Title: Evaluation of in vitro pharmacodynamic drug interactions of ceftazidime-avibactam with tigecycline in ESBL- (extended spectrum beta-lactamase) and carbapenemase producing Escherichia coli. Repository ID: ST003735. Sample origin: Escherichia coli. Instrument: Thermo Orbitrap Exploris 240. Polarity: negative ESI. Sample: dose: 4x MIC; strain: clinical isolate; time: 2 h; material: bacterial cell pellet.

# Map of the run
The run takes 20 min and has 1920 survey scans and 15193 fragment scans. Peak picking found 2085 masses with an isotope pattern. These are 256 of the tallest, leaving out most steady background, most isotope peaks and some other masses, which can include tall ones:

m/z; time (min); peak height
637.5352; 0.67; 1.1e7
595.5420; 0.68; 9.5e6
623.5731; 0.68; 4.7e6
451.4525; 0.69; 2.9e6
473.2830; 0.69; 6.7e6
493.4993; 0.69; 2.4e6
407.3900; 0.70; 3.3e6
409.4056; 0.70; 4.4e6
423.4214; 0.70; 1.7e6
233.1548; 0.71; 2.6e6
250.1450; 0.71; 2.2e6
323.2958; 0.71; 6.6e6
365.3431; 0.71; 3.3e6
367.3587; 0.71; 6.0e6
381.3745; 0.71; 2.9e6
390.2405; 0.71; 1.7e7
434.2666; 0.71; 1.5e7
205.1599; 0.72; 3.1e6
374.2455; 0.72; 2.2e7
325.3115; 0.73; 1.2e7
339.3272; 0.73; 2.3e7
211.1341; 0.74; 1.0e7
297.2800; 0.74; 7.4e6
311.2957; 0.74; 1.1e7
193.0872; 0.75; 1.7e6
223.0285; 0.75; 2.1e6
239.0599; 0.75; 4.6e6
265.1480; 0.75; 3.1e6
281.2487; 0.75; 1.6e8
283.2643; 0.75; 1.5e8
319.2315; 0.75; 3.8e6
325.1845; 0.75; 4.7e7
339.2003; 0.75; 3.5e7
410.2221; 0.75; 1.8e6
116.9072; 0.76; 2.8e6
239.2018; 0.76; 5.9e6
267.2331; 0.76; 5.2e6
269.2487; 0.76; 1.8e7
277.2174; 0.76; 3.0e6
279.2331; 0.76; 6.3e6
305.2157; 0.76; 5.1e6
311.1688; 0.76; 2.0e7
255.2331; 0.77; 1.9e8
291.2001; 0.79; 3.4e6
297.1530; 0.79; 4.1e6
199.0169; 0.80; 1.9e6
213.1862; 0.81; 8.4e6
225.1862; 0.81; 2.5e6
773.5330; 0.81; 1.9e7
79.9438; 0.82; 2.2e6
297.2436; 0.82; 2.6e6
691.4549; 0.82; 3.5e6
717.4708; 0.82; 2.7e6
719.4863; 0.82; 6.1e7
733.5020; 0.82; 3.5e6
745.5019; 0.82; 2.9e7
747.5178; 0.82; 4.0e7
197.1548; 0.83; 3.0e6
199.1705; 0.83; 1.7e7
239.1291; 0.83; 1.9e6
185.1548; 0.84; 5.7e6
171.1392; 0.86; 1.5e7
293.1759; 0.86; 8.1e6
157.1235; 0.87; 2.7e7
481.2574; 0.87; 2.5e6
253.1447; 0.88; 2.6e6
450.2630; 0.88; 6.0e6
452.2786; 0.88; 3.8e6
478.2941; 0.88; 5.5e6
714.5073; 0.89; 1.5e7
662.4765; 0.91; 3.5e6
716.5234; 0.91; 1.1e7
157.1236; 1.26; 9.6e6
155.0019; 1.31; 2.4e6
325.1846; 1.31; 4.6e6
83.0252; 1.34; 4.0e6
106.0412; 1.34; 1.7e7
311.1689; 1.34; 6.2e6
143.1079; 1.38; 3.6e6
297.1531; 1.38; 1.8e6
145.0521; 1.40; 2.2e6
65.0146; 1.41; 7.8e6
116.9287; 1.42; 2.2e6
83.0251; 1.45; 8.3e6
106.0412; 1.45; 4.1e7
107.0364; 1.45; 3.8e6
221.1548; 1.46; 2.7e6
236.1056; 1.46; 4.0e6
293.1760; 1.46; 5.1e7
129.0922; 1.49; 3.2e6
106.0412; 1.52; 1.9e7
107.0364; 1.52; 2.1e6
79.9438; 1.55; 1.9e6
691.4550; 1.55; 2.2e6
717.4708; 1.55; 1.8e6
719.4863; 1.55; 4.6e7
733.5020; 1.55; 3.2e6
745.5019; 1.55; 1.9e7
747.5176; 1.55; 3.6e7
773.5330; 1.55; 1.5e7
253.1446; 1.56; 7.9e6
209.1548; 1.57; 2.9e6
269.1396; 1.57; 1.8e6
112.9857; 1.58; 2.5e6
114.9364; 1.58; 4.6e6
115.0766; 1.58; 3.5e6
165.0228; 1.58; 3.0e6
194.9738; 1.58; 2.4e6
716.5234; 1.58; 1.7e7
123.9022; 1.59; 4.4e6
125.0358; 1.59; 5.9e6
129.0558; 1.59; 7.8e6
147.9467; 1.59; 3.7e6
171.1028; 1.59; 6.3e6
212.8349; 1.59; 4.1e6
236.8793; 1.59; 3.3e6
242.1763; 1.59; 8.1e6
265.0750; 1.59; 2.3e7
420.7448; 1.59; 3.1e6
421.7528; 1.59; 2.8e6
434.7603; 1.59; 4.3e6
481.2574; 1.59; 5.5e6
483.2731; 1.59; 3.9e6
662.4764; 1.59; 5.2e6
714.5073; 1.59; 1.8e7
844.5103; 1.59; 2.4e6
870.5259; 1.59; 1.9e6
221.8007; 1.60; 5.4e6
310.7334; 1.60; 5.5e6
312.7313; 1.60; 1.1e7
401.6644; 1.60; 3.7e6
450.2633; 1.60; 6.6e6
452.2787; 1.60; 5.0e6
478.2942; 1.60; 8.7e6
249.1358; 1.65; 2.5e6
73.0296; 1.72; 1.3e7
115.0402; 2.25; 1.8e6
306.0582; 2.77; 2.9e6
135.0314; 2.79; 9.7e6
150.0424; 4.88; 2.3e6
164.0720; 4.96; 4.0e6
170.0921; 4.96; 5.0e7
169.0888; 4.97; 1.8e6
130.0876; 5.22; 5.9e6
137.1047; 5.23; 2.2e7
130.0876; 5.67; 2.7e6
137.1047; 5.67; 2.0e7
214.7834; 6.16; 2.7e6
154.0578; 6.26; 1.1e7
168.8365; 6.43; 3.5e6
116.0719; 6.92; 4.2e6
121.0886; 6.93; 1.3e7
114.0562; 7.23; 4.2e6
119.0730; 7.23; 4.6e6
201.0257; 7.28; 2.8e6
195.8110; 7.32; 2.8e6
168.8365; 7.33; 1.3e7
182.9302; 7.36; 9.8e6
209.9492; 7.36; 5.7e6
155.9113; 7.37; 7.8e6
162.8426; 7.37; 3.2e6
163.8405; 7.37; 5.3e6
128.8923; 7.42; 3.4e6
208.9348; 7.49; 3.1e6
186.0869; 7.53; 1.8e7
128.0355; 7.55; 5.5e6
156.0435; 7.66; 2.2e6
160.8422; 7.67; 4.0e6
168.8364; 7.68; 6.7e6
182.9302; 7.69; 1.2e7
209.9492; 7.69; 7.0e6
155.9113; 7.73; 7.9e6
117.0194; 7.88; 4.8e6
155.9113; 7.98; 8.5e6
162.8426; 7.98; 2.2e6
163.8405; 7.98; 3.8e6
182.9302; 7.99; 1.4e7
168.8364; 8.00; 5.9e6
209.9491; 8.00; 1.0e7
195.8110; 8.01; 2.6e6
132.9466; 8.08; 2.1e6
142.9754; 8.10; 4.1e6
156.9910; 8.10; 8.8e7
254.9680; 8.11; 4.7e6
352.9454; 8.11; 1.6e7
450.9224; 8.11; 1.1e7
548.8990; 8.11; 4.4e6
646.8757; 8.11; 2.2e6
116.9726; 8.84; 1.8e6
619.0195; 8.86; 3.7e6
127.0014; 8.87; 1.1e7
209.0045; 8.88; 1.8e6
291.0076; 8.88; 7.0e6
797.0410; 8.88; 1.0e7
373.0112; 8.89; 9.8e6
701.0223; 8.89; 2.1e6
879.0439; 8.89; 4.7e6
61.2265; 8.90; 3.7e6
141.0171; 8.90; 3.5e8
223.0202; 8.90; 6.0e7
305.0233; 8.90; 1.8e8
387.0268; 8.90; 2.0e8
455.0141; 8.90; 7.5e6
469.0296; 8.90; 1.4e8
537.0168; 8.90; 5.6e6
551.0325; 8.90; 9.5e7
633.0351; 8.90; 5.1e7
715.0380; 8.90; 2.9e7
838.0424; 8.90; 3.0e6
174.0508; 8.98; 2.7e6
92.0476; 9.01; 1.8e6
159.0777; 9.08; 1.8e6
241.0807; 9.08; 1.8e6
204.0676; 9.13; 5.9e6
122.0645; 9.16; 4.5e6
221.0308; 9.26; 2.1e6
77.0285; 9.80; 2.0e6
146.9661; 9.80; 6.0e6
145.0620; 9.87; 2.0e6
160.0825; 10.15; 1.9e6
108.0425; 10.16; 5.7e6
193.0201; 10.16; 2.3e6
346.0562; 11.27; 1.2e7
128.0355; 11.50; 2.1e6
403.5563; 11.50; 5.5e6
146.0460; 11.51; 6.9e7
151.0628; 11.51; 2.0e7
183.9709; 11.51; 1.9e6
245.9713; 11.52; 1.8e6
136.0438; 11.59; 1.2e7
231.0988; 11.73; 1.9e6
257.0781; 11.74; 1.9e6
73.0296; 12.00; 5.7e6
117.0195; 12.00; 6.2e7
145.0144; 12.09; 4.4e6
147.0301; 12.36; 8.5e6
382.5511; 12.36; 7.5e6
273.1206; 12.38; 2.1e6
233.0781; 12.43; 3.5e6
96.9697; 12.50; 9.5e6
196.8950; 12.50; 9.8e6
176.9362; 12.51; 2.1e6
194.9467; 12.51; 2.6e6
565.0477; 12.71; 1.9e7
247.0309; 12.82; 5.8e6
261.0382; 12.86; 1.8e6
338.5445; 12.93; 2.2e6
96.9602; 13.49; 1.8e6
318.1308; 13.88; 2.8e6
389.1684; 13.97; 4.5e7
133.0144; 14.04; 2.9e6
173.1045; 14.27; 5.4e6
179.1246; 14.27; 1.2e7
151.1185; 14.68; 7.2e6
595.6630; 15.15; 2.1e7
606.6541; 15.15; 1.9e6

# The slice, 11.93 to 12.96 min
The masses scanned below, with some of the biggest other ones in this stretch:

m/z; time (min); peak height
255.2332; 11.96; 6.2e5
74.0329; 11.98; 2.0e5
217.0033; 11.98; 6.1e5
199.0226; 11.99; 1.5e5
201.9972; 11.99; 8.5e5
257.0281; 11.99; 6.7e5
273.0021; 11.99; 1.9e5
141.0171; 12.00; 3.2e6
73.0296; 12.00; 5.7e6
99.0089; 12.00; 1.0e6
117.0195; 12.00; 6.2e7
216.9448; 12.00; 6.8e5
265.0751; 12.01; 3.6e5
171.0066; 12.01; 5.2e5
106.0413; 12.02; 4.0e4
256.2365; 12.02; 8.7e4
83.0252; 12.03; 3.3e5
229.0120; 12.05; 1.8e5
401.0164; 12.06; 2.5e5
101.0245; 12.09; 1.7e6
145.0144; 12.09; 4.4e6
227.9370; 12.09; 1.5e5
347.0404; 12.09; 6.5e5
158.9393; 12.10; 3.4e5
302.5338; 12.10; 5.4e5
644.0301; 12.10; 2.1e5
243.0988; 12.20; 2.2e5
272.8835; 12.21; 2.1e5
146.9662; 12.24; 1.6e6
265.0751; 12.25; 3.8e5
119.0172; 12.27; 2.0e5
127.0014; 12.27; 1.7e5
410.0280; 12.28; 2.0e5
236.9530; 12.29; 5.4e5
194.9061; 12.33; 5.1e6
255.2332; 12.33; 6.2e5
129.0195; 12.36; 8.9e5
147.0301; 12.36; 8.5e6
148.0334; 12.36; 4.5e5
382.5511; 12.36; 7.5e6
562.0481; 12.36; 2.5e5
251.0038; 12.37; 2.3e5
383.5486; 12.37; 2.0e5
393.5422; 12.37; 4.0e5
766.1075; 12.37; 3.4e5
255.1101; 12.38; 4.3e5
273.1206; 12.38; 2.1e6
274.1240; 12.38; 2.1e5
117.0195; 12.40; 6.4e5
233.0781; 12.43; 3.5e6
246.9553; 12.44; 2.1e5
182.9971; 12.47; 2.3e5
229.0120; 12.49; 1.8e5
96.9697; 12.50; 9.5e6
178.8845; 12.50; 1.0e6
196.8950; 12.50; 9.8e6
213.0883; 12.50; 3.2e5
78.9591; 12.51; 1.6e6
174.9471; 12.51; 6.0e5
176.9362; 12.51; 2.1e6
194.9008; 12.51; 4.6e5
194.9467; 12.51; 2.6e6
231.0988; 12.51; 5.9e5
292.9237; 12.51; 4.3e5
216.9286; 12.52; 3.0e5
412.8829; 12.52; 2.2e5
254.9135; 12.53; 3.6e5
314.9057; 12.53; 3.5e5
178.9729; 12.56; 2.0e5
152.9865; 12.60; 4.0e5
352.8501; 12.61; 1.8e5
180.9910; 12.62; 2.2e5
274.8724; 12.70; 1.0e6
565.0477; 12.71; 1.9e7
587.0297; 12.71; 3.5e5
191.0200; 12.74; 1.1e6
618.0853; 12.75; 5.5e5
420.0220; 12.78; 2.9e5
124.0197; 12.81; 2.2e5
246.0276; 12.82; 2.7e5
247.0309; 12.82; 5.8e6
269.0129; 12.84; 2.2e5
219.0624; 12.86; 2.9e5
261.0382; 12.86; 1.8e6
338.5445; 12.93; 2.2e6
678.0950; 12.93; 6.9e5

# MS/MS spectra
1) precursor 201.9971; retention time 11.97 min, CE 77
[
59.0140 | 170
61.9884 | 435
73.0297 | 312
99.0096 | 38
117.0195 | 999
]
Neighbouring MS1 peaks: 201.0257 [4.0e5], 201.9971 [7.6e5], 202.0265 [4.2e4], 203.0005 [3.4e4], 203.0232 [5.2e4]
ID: Unknown.

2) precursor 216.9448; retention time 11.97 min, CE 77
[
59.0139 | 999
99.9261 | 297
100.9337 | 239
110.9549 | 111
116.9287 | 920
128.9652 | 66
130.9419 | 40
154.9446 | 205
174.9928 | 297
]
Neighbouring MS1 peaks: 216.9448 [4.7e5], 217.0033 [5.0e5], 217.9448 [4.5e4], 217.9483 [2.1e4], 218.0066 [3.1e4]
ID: Likely inorganic or metal-containing ion. Estimated probability 0.80. The spectrum may be mixed.

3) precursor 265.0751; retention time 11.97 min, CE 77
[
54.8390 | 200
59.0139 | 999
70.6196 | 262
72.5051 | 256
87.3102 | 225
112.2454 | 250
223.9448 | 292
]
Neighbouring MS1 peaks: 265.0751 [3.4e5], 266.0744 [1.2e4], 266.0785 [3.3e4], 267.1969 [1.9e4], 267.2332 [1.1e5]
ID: Composition C10H17O6S-; not identified further. A better scan would help confirm this. Some main peaks are unassigned, so the spectrum may be mixed.

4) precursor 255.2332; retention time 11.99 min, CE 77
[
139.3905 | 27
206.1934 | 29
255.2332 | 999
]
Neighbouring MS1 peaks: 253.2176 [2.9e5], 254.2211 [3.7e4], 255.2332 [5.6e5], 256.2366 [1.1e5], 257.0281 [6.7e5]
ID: Ion formula probably C16H31O2-. A better scan would help confirm this.

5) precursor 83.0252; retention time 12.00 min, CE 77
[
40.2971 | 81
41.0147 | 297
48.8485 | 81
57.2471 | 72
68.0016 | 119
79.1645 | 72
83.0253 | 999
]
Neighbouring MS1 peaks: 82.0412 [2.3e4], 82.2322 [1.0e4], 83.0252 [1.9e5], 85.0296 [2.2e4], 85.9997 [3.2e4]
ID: C3H3N2O-; most likely C3H4N2O as [M-H]-. No structure assigned. Estimated probability 0.99.
Peaks: m/z 68.0016 C2N2O-•; m/z 83.0253 C3H3N2O- precursor
Chance of each structure for C3H4N2O [M-H]-: N-cyanoacetamide, CC(=O)NC#N (39%); not listed (61%)

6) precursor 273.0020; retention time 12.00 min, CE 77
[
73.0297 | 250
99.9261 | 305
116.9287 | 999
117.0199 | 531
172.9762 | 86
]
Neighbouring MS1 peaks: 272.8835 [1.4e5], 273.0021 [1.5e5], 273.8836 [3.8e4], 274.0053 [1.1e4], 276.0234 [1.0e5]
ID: Unassigned. The spectrum may be mixed.

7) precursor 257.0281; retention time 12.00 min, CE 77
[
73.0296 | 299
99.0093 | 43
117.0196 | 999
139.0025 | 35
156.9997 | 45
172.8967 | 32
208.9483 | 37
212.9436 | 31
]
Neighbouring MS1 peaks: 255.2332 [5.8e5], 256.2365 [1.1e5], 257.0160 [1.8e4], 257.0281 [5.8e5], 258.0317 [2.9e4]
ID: Unassigned.

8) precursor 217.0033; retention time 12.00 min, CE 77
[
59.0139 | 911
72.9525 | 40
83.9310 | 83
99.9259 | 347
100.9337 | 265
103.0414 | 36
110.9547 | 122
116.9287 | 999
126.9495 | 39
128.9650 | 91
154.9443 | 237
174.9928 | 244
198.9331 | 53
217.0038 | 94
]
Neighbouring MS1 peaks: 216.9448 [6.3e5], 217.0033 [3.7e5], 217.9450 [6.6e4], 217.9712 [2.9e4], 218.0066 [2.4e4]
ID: Unknown. The spectrum may be mixed.

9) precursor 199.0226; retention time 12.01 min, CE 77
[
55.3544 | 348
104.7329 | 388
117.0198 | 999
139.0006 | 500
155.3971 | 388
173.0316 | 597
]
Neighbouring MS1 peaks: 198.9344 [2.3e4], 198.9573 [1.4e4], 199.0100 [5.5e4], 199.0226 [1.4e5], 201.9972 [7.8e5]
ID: Ion formula probably C6H8NaO6-. This ion alone may not settle the call. Some main peaks are unassigned, so the spectrum may be mixed.

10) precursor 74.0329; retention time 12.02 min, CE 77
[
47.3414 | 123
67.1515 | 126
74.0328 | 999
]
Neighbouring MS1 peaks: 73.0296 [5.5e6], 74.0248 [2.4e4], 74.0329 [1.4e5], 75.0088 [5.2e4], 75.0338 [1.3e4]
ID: Composition C3H5O2-; not identified further. What was isolated is the M+1 isotope of that ion.

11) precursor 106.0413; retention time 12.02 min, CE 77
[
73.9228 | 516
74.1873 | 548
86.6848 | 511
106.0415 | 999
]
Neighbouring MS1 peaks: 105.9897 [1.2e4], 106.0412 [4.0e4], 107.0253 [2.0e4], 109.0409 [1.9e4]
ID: Composition C5H4N3-; not identified further. A better scan would help confirm this. Some main peaks are unassigned, so the spectrum may be mixed.

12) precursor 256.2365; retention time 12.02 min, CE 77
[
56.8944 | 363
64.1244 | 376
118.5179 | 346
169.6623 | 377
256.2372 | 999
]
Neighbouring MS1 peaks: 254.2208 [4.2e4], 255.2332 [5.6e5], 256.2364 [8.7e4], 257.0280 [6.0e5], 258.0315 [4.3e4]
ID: Ion formula probably C16H31O2-. What was isolated is the M+1 isotope of that ion.

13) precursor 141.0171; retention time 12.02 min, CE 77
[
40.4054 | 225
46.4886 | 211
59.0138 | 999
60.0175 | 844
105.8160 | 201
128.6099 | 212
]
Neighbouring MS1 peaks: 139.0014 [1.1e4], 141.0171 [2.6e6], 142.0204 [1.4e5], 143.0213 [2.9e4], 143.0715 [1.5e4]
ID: Ion formula probably C4H6NaO4-. This ion alone may not settle the call. Some main peaks are unassigned, so the spectrum may be mixed.

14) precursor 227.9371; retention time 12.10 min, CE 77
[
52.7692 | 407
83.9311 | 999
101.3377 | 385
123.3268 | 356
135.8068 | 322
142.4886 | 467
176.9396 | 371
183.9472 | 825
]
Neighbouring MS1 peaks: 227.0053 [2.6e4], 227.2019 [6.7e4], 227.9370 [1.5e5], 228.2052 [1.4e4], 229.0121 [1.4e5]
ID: Likely inorganic or metal-containing ion. A better scan would help confirm this. Estimated probability 0.78.

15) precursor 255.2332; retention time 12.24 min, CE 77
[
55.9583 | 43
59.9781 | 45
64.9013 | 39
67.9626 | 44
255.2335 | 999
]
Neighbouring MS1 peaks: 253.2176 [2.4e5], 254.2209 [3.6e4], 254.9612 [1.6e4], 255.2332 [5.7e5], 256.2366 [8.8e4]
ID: Composition C16H31O2-; not identified further.

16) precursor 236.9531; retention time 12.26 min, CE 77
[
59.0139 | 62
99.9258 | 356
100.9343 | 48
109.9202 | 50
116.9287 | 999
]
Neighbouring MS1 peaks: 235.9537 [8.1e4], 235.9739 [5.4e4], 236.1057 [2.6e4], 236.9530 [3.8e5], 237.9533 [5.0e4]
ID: Likely inorganic or metal-containing ion. A better scan would help confirm this. Estimated probability 0.78.

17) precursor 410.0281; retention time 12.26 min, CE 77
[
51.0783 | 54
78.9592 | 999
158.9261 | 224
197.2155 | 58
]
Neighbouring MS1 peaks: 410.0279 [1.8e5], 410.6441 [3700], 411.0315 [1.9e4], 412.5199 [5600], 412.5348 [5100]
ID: [M-H]- of C10H15N5O9P2; probably 2'-deoxyadenosine 5'-diphosphate, Nc1ncnc2c1ncn2C1CC(O)C(COP(=O)(O)OP(=O)(O)O)O1 or a near isomer. Estimated probability 0.84.
Peaks: m/z 78.9592 O3P-
Chance of each structure for C10H15N5O9P2 [M-H]-: 2'-deoxyadenosine 5'-diphosphate, Nc1ncnc2c1ncn2C1CC(O)C(COP(=O)(O)OP(=O)(O)O)O1 (48%); Nc1ncnc2c1ncn2C1CC(OP(=O)(O)OP(=O)(O)O)C(CO)O1 (11%); Nc1ncnc2c1ncn2C1OC(COP(=O)(O)OP(=O)(O)O)CC1O (6%); Nc1ncnc2c1ncn2C1OC(COP(=O)(O)OP(=O)(O)O)C1CO (3%); not listed (32%)

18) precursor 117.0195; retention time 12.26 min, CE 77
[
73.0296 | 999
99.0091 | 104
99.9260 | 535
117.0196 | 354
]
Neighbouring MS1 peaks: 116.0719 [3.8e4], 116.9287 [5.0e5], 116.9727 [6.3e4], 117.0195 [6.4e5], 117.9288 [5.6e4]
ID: [M-H]- of C4H6O4; best candidate, uncertain: Succinic acid, O=C(O)CCC(=O)O. Estimated probability 0.60.
Peaks: m/z 73.0296 C3H5O2-; m/z 99.0091 C4H3O3-; m/z 117.0196 C4H5O4- precursor
Chance of each structure for C4H6O4 [M-H]-: Succinic acid, O=C(O)CCC(=O)O (60%); not listed (40%)

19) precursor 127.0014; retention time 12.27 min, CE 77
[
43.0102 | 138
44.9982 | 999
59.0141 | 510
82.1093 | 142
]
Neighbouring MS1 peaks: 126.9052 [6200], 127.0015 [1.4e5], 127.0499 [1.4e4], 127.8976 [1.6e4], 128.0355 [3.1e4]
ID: Likely salt cluster ion: C3H4O4Na-. Estimated probability 0.97.

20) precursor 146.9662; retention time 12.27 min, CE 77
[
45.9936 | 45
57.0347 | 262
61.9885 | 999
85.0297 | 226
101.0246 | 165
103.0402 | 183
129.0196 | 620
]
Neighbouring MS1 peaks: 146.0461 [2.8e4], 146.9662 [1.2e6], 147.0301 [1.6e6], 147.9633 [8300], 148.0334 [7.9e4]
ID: No confident match or formula. The spectrum may be mixed.

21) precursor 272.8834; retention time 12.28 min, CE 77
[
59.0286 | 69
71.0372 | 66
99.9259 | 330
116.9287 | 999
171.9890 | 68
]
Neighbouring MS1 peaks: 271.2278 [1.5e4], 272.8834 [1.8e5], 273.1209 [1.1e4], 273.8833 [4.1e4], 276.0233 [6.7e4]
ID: Likely inorganic or metal-containing ion. Estimated probability 0.65.

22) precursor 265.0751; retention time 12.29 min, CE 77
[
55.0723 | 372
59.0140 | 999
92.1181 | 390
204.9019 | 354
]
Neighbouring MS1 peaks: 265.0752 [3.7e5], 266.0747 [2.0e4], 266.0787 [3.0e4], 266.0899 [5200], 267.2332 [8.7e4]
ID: Ion formula probably C10H17O6S-. A better scan would help confirm this. Some main peaks are unassigned, so the spectrum may be mixed.

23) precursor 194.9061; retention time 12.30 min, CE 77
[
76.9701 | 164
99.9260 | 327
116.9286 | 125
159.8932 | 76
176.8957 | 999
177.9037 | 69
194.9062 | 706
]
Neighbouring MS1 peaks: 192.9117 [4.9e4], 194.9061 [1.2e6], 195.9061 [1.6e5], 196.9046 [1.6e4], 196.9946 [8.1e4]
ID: Likely inorganic or metal-containing ion. Estimated probability 0.80.

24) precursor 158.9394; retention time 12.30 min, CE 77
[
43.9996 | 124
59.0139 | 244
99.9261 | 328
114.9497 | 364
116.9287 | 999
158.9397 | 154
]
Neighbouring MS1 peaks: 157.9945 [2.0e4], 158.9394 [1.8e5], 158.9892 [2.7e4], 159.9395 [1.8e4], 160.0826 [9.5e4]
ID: Likely inorganic or metal-containing ion. Estimated probability 0.80.

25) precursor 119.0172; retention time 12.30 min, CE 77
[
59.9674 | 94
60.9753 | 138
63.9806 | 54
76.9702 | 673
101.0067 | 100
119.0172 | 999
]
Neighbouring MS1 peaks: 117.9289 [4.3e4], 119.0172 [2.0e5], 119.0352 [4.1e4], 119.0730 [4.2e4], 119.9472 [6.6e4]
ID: Ion formula probably C4H7O2S-. Estimated probability 0.51.
Peaks: m/z 60.9753 CHOS-; m/z 76.9702 CHO2S-; m/z 101.0067 C4H5OS-; m/z 119.0172 C4H7O2S- precursor

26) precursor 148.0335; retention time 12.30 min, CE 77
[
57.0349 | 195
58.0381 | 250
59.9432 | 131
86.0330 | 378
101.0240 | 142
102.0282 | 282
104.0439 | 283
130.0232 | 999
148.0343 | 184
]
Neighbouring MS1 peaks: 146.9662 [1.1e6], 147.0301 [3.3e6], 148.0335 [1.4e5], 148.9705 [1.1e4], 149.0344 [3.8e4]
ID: Composition C5H7O5-; not identified further. What was isolated is the M+1 isotope of that ion.

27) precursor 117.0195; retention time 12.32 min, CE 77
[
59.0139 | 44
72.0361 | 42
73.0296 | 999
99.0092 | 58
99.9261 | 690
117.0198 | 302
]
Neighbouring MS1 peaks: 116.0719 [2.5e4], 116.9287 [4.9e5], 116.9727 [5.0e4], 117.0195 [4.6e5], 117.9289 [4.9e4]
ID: Tentatively Succinic acid, O=C(O)CCC(=O)O or a related isomer (C4H6O4, [M-H]-). Estimated probability 0.63. The spectrum may be mixed.
Peaks: m/z 59.0139 C2H3O2-; m/z 73.0296 C3H5O2-; m/z 99.0092 C4H3O3-; m/z 117.0198 C4H5O4- precursor
Chance of each structure for C4H6O4 [M-H]-: Succinic acid, O=C(O)CCC(=O)O (31%); not listed (69%)

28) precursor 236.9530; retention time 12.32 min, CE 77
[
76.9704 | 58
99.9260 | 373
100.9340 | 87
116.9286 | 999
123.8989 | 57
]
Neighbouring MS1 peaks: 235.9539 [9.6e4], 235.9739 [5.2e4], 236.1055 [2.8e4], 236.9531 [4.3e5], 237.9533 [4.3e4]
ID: Likely inorganic or metal-containing ion. A better scan would help confirm this. Estimated probability 0.78.

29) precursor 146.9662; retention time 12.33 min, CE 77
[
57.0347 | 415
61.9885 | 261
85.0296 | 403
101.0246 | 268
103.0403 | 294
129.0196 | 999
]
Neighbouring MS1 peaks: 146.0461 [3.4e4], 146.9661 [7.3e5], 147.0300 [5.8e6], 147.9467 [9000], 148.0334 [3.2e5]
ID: No annotation. The spectrum may be mixed.

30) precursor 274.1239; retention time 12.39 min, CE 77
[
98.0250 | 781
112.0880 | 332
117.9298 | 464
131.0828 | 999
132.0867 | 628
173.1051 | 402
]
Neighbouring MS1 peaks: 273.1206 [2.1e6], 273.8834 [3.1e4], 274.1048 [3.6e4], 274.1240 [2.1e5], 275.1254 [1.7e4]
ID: C10H17N4O5-; most likely C10H18N4O5 as [M-H]-. No structure assigned. What was isolated is the M+1 isotope of that ion. Estimated probability 0.92.

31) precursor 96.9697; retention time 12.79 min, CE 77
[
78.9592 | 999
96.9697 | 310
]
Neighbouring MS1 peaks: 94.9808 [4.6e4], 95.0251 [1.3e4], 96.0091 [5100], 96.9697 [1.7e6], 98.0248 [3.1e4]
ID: Composition CH2ClO3-; not identified further. A better scan would help confirm this. Estimated probability 0.92.
Peaks: m/z 78.9592 CClO2-; m/z 96.9697 CH2ClO3- precursor
Chance of each structure for CH3ClO3 [M-H]-: chloromethanetriol, OC(O)(O)Cl (22%); not listed (78%)

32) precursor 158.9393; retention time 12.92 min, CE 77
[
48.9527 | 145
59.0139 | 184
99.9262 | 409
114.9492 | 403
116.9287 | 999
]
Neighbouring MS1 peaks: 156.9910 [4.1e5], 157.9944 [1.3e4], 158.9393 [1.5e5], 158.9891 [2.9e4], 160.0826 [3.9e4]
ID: Likely inorganic or metal-containing ion. Estimated probability 0.80.

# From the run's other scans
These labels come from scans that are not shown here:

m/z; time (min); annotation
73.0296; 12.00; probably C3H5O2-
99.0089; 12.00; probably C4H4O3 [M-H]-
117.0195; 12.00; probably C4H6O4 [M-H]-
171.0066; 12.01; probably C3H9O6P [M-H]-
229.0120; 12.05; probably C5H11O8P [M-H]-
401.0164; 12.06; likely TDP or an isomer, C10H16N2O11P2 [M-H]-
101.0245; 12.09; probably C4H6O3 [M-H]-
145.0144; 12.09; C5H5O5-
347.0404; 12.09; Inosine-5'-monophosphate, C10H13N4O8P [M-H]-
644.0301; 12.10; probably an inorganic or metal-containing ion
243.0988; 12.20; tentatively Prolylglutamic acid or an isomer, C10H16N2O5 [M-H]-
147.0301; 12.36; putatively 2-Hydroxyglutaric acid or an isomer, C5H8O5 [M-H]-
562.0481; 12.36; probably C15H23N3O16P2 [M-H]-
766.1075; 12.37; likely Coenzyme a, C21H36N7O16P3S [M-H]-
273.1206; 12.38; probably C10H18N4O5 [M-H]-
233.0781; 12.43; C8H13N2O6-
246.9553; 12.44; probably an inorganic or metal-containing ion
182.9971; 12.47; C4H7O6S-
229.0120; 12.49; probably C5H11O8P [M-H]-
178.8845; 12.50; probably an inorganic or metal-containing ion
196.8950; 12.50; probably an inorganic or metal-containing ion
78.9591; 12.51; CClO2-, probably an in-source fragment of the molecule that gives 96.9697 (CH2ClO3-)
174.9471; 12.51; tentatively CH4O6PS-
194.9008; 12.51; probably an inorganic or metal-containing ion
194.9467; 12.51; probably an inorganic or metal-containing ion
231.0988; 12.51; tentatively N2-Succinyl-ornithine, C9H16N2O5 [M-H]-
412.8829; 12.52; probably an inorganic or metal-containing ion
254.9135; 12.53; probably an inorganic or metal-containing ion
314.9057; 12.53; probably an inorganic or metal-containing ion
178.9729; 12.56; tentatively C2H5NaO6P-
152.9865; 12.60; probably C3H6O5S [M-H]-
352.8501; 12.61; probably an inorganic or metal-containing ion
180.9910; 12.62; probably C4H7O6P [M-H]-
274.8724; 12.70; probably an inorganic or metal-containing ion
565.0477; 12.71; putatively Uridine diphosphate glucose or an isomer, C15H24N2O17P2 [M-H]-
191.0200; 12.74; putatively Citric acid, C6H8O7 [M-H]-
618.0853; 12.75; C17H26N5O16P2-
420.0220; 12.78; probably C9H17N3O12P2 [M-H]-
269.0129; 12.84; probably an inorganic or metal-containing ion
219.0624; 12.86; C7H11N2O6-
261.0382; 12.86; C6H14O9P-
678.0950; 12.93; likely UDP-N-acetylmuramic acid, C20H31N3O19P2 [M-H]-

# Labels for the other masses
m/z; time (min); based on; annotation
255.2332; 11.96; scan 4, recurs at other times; tentatively C16H31O2- (perhaps background, or a peak's tail)
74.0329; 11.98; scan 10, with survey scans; probably an isotope peak of 73.0296
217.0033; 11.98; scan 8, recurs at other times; unlabelled (perhaps background, or a peak's tail)
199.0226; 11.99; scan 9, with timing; probably [M-H+CH3COONa]- of the molecule that gives 117.0195 (C4H6O4)
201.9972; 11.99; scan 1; unlabelled
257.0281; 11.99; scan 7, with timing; probably [2M+Na-2H]- of the molecule that gives 117.0195 (C4H6O4)
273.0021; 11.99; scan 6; unlabelled
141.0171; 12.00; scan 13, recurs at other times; tentatively C4H6NaO4- (the spectrum may be mixed) (perhaps background, or a peak's tail)
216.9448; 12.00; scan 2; probably an inorganic or metal-containing ion
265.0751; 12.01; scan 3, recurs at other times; probably C10H17O6S- (the spectrum may be mixed) (perhaps background, or a peak's tail)
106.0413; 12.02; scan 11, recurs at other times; probably C5H4N3- (the spectrum may be mixed) (perhaps background, or a peak's tail)
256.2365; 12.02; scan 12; perhaps an isotope peak of C16H31O2-
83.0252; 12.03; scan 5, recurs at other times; probably C3H4N2O [M-H]- (perhaps background, or a peak's tail)
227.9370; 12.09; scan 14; probably an inorganic or metal-containing ion
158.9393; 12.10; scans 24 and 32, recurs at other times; probably an inorganic or metal-containing ion (perhaps background, or a peak's tail)
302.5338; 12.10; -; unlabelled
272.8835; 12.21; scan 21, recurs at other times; probably an inorganic or metal-containing ion (perhaps background, or a peak's tail)
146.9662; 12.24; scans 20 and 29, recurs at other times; unlabelled (perhaps background, or a peak's tail)
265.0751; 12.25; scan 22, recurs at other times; tentatively C10H17O6S- (the spectrum may be mixed) (perhaps background, or a peak's tail)
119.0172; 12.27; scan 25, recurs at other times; tentatively C4H7O2S- (perhaps background, or a peak's tail)
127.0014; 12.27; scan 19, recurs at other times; probably a salt cluster ion (perhaps background, or a peak's tail)
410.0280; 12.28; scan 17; likely 2'-deoxyadenosine 5'-diphosphate or an isomer, C10H15N5O9P2 [M-H]-
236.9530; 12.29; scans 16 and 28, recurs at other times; probably an inorganic or metal-containing ion (perhaps background, or a peak's tail)
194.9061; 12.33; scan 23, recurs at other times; probably an inorganic or metal-containing ion (perhaps background, or a peak's tail)
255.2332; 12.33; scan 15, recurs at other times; probably C16H31O2- (perhaps background, or a peak's tail)
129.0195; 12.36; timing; probably [M-H-H2O]- of the molecule that gives 147.0301 (putatively 2-Hydroxyglutaric acid or an isomer)
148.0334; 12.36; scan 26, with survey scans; probably an isotope peak of 147.0301
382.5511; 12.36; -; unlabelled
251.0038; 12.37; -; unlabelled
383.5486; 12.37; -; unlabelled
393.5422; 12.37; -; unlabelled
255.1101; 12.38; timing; probably [M-H-H2O]- of the molecule that gives 273.1206 (C10H18N4O5)
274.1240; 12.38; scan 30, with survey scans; probably an isotope peak of 273.1206
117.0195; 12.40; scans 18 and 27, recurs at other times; tentatively Succinic acid, C4H6O4 [M-H]- (perhaps background, or a peak's tail)
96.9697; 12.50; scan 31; probably CH2ClO3-
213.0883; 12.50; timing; probably [M-H-H2O]- of the molecule that gives 231.0988 (tentatively N2-Succinyl-ornithine)
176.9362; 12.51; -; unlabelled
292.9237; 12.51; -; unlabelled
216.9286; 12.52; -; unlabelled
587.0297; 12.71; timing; probably [M+Na-2H]- of the molecule that gives 565.0477 (putatively Uridine diphosphate glucose or an isomer)
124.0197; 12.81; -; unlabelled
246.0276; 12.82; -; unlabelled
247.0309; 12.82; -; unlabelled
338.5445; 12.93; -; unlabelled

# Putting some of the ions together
- At 12.00 min, 3 masses probably come from one molecule, C4H6O4: 117.0195 [M-H]-, 199.0226 [M-H+CH3COONa]- and 257.0281 [2M+Na-2H]-.
- At 12.36 min, 2 masses probably come from one molecule, putatively 2-Hydroxyglutaric acid or an isomer (C5H8O5): 147.0301 [M-H]- and 129.0195 [M-H-H2O]-.
- At 12.38 min, 2 masses probably come from one molecule, C10H18N4O5: 273.1206 [M-H]- and 255.1101 [M-H-H2O]-.
- At 12.51 min, 2 masses probably come from one molecule, tentatively N2-Succinyl-ornithine (C9H16N2O5): 231.0988 [M-H]- and 213.0883 [M-H-H2O]-.
- At 12.71 min, 2 masses probably come from one molecule, putatively Uridine diphosphate glucose or an isomer (C15H24N2O17P2): 565.0477 [M-H]- and 587.0297 [M+Na-2H]-.